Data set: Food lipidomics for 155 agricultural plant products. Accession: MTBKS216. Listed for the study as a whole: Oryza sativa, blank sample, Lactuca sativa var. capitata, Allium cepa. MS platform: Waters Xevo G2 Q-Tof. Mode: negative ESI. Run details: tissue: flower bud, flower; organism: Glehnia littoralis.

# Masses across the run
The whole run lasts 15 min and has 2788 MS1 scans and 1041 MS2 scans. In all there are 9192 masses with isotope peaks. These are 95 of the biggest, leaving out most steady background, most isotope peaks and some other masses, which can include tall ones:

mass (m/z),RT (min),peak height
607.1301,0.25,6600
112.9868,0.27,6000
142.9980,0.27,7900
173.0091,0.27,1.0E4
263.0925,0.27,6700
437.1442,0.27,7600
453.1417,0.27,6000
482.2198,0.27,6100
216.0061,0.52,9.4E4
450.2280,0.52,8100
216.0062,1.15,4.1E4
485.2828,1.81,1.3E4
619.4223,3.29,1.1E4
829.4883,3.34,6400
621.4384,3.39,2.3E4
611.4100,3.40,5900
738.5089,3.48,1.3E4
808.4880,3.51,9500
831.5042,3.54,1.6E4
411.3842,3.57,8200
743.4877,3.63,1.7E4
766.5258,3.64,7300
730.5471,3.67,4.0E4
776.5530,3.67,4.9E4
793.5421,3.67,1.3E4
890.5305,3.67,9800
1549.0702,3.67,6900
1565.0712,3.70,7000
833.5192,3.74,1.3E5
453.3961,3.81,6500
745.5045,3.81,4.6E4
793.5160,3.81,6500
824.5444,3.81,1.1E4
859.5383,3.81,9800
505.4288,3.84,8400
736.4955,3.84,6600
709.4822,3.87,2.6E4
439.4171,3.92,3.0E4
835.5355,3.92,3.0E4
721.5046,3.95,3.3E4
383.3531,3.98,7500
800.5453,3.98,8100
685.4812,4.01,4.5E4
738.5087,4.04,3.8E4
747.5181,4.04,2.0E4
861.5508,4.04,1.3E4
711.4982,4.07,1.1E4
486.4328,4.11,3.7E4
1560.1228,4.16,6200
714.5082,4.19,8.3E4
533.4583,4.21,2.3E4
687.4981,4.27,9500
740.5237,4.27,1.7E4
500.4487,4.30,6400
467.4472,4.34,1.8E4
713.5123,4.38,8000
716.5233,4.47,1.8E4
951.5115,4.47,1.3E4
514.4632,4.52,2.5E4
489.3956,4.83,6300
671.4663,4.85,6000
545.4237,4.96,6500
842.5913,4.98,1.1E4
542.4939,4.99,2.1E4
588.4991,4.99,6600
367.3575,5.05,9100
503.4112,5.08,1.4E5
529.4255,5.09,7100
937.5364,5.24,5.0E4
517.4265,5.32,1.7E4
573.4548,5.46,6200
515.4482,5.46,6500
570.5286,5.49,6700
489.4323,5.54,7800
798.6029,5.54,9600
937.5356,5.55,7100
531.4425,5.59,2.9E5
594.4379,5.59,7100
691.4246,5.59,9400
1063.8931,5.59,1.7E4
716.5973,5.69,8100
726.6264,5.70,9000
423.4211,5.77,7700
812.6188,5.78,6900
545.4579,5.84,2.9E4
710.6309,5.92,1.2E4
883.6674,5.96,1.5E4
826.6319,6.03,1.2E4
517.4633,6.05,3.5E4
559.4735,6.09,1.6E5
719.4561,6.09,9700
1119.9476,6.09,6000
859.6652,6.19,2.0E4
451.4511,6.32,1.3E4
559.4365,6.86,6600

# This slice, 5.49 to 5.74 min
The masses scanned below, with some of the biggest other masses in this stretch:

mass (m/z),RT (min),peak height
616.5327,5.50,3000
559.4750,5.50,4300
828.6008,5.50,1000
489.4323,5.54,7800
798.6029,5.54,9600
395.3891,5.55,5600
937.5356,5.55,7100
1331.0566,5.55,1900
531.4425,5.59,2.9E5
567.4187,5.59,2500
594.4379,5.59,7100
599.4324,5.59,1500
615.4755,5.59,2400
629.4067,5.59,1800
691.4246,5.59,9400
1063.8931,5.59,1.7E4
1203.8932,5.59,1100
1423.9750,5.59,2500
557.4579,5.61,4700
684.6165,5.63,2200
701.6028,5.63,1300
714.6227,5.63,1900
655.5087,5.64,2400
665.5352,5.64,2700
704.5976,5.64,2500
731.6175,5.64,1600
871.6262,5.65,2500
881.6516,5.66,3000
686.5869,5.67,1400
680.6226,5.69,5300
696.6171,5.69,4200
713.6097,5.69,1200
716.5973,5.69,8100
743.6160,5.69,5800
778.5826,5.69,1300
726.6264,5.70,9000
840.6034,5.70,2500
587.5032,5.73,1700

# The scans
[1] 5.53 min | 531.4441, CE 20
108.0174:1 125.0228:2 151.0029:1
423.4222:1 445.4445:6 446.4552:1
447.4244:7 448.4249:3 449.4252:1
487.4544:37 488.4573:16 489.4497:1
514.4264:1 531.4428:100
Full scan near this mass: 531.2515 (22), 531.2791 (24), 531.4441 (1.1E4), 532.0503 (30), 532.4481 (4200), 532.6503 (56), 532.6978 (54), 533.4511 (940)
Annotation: Mass differences fit CO2 to 487.4544, C3H2O3 to 445.4445.

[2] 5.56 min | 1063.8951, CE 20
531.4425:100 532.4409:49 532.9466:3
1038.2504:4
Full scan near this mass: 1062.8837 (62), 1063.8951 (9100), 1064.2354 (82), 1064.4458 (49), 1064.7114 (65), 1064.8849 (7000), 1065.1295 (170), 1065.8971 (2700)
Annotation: Tentative composition C68H119O8-. Another ion of the same compound would help confirm this. Much of the strong signal is not assigned to this ion.

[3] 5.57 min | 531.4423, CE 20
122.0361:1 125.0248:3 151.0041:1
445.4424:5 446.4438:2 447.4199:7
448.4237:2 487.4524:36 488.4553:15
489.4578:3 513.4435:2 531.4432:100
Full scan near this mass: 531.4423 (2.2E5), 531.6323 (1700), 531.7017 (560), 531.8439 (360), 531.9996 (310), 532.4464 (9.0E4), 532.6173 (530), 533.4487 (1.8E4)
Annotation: C34H59O4-; most likely C34H60O4 as [M-H]-. No structure assigned. Likely class: Organooxygen compounds.
Ranked candidates for C34H60O4 [M-H]-:
0.11 CCCCCCCCCCCCCCCCCCCCCCCCCCCC(=O)c1c(O)cc(O)cc1O (in silico)
0.89 none of these
Peaks:
531.4432 C34H59O4- precursor
487.4524 C33H59O2-
447.4199 C30H55O2-
445.4424 C31H57O-
125.0248 C6H5O3-

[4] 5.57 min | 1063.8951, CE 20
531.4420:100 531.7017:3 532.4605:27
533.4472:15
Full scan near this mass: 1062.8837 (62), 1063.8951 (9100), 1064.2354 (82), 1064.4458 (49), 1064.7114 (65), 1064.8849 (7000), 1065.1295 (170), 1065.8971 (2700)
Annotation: Appears at about the same time as scan 3, and together they fit one molecule, C34H60O4, as [M-H]- there and [2M-H]- here. So this ion is probably C68H119O8-.

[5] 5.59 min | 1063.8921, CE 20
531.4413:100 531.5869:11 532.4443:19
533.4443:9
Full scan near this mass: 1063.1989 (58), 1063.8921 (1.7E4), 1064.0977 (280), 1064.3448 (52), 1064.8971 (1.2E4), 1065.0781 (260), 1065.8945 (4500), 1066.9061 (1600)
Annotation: Appears at about the same time as scan 3, and together they fit one molecule, C34H60O4, as [M-H]- there and [2M-H]- here. So this ion is probably C68H119O8-.

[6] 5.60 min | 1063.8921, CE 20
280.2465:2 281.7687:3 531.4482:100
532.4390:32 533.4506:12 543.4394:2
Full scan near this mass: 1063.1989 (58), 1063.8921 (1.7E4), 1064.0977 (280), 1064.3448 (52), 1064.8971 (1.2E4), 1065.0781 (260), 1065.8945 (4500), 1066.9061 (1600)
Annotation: Appears at about the same time as scan 3, and the two masses fit one molecule, C34H60O4, as [M-H]- there and [2M-H]- here. The ion is then C68H119O8-.

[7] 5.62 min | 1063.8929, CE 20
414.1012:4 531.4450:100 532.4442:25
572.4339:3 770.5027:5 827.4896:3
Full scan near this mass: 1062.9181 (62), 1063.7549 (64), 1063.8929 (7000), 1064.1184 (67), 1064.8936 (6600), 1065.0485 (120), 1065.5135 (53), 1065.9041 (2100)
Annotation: Appears at about the same time as scan 3, and together they fit one molecule, C34H60O4, as [M-H]- there and [2M-H]- here. That would make the ion C68H119O8-.

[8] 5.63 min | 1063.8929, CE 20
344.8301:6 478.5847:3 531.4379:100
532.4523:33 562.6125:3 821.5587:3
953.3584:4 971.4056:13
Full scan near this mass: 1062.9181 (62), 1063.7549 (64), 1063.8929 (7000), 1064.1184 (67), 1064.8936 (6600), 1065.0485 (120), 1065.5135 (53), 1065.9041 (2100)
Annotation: Comes out with scan 3, and the two masses fit one molecule, C34H60O4, as [M-H]- there and [2M-H]- here. That would make the ion C68H119O8-.

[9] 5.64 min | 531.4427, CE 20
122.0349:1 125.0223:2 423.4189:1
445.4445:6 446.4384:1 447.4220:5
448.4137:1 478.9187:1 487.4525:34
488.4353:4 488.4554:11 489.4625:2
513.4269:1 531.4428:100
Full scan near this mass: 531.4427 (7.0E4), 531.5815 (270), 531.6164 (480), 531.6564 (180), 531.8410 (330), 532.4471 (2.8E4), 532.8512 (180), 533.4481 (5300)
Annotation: Mass differences fit HNCO to 488.4353, CO2 to 487.4525.

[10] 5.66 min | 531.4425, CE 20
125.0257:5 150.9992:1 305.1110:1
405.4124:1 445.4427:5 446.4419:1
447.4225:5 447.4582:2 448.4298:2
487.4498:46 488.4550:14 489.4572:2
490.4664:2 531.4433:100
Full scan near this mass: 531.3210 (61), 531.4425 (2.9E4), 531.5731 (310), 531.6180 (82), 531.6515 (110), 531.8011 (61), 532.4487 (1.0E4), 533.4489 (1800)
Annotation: C34H59O4-; most likely C34H60O4 as [M-H]-. No structure assigned.
Ranked candidates for C34H60O4 [M-H]-:
0.11 CCCCCCCCCCCCCCCCCCCCCCCCCCCC(=O)c1c(O)cc(O)cc1O (in silico)
0.89 none of these
Peaks:
531.4433 C34H59O4- precursor
487.4498 C33H59O2-
447.4582 C31H59O-
447.4225 C30H55O2-
445.4427 C31H57O-

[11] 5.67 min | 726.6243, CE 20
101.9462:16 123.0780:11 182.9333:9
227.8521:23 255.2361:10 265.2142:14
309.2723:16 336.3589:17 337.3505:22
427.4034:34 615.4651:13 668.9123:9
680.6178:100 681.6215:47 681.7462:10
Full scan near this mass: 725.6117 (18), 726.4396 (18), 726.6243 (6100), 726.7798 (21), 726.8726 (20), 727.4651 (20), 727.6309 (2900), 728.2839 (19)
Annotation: The ion is C43H84NO7-.

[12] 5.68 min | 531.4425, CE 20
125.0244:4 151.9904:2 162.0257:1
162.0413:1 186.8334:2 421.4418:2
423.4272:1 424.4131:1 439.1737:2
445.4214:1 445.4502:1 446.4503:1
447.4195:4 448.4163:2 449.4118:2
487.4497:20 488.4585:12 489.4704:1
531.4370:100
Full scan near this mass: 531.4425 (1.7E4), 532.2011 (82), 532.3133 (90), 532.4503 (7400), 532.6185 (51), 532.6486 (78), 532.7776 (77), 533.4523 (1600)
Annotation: C34H59O4-; most likely C34H60O4 as [M-H]-. No structure assigned. Likely class: Organooxygen compounds.
Ranked candidates for C34H60O4 [M-H]-:
0.11 CCCCCCCCCCCCCCCCCCCCCCCCCCCC(=O)c1c(O)cc(O)cc1O (in silico)
0.89 none of these
Peaks:
531.4370 C34H59O4- precursor
487.4497 C33H59O2-
449.4118 C33H53-
447.4195 C30H55O2-
125.0244 C6H5O3-

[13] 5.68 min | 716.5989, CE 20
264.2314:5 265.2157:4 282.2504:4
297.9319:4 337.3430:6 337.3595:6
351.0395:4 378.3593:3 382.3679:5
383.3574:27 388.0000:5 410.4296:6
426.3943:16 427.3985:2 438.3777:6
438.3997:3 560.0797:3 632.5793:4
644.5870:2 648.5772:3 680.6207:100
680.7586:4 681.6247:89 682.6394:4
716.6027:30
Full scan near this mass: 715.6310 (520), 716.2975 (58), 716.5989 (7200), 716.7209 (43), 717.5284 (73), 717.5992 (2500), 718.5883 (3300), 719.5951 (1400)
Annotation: Comes out with scan 11, and together they fit one molecule, C42H83NO5, as [M+HCOO]- there and [M+Cl]- here. That would make the ion C42H83ClNO5-.
Peaks:
716.6027 C42H83ClNO5- precursor
680.6207 C42H82NO5-
426.3943 C26H52NO3-
383.3574 C27H45N-•
382.3679 C24H48NO2-
264.2314 C17H30NO-

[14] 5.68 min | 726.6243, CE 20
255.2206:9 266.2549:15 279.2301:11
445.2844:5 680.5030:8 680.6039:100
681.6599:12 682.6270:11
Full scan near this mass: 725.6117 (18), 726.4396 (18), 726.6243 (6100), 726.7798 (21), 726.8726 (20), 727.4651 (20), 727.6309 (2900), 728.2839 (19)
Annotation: Comes out with scan 13, and the two masses fit one molecule, C42H83NO5, as [M+Cl]- there and [M+HCOO]- here. That would make the ion C43H84NO7-.

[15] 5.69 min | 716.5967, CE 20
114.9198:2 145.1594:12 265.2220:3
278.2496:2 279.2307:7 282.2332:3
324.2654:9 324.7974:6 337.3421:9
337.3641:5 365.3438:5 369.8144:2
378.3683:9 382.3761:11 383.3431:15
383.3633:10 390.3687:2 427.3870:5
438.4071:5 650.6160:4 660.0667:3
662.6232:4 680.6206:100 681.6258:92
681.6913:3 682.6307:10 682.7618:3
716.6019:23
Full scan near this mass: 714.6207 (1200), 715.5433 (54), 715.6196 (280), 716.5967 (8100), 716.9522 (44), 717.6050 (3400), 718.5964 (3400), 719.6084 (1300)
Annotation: Comes out with scan 11, and together they fit one molecule, C42H83NO5, as [M+HCOO]- there and [M+Cl]- here. The ion is then C42H83ClNO5-.
Peaks:
716.6019 C42H83ClNO5- precursor
680.6206 C42H82NO5-
383.3431 C25H48Cl-
365.3438 C24H45O2-
279.2307 C18H31O2-
145.1594 C9H21O-

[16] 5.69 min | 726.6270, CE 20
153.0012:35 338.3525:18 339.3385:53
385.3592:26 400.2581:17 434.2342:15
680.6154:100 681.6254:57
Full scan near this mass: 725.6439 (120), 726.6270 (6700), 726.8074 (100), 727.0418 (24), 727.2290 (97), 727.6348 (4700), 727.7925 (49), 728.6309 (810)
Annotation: Appears at about the same time as scan 13, and the two masses fit one molecule, C42H83NO5, as [M+Cl]- there and [M+HCOO]- here. So this ion is probably C43H84NO7-.

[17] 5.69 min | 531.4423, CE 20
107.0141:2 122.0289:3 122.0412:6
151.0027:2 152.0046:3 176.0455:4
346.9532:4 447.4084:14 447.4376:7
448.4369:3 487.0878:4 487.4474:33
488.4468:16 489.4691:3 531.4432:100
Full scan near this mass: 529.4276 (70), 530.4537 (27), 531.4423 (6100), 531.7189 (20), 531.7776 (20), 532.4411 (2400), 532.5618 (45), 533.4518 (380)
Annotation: Tentative composition C34H59O4-.

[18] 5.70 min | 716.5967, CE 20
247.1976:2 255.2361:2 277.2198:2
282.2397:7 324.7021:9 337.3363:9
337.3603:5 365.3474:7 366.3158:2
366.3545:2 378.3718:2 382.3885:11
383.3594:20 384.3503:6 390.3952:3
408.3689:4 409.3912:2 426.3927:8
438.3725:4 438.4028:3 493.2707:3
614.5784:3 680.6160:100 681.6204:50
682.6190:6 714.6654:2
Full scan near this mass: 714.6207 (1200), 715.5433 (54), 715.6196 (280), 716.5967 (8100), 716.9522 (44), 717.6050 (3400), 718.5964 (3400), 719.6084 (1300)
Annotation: Appears at about the same time as scan 11, and the two masses fit one molecule, C42H83NO5, as [M+HCOO]- there and [M+Cl]- here. That would make the ion C42H83ClNO5-.
Peaks:
680.6160 C42H82NO5-
426.3927 C26H52NO3-
384.3503 C23H46NO3-

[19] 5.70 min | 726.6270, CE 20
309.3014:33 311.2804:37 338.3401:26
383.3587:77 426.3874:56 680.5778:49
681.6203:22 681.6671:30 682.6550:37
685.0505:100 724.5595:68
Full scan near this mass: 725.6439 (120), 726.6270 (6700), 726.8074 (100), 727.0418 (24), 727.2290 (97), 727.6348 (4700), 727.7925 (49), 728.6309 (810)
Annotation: Appears at about the same time as scan 13, and the two masses fit one molecule, C42H83NO5, as [M+Cl]- there and [M+HCOO]- here. So this ion is probably C43H84NO7-.

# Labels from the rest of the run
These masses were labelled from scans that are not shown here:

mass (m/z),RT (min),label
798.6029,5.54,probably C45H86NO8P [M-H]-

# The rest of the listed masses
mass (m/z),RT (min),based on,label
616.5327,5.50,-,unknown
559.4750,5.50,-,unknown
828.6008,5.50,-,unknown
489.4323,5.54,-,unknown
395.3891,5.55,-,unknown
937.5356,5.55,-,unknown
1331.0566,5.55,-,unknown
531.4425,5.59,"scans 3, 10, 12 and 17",probably C34H60O4 [M-H]-
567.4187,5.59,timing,probably [M+Cl]- of the molecule that gives 531.4425 (C34H60O4)
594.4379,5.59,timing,probably [M+NO3]- of the molecule that gives 531.4425 (C34H60O4)
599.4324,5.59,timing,probably [M-H+HCOONa]- of the molecule that gives 531.4425 (C34H60O4)
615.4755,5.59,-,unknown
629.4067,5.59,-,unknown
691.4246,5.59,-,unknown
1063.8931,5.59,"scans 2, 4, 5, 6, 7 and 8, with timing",probably [2M-H]- of the molecule that gives 531.4425 (C34H60O4)
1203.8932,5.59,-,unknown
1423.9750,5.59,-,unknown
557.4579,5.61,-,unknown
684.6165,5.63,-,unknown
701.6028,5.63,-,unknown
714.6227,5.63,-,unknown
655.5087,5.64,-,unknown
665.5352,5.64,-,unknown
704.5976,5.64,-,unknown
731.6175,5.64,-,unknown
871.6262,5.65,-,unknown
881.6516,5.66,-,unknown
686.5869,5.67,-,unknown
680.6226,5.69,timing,probably [M-H]- of the molecule that gives 716.5973 (C42H83NO5)
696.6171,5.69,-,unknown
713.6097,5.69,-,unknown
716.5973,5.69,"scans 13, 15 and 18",probably C42H83NO5 [M+Cl]-
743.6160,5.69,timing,probably [M+NO3]- of the molecule that gives 716.5973 (C42H83NO5)
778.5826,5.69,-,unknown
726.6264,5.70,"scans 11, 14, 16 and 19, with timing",probably [M+HCOO]- of the molecule that gives 716.5973 (C42H83NO5)
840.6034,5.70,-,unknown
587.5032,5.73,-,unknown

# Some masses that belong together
- At 5.59 min, 5 masses probably come from one molecule, C34H60O4: 531.4425 [M-H]-, 567.4187 [M+Cl]-, 594.4379 [M+NO3]-, 599.4324 [M-H+HCOONa]- and 1063.8931 [2M-H]-.
- At 5.69 min, 4 masses probably come from one molecule, C42H83NO5: 716.5973 [M+Cl]-, 680.6226 [M-H]-, 726.6264 [M+HCOO]- and 743.6160 [M+NO3]-.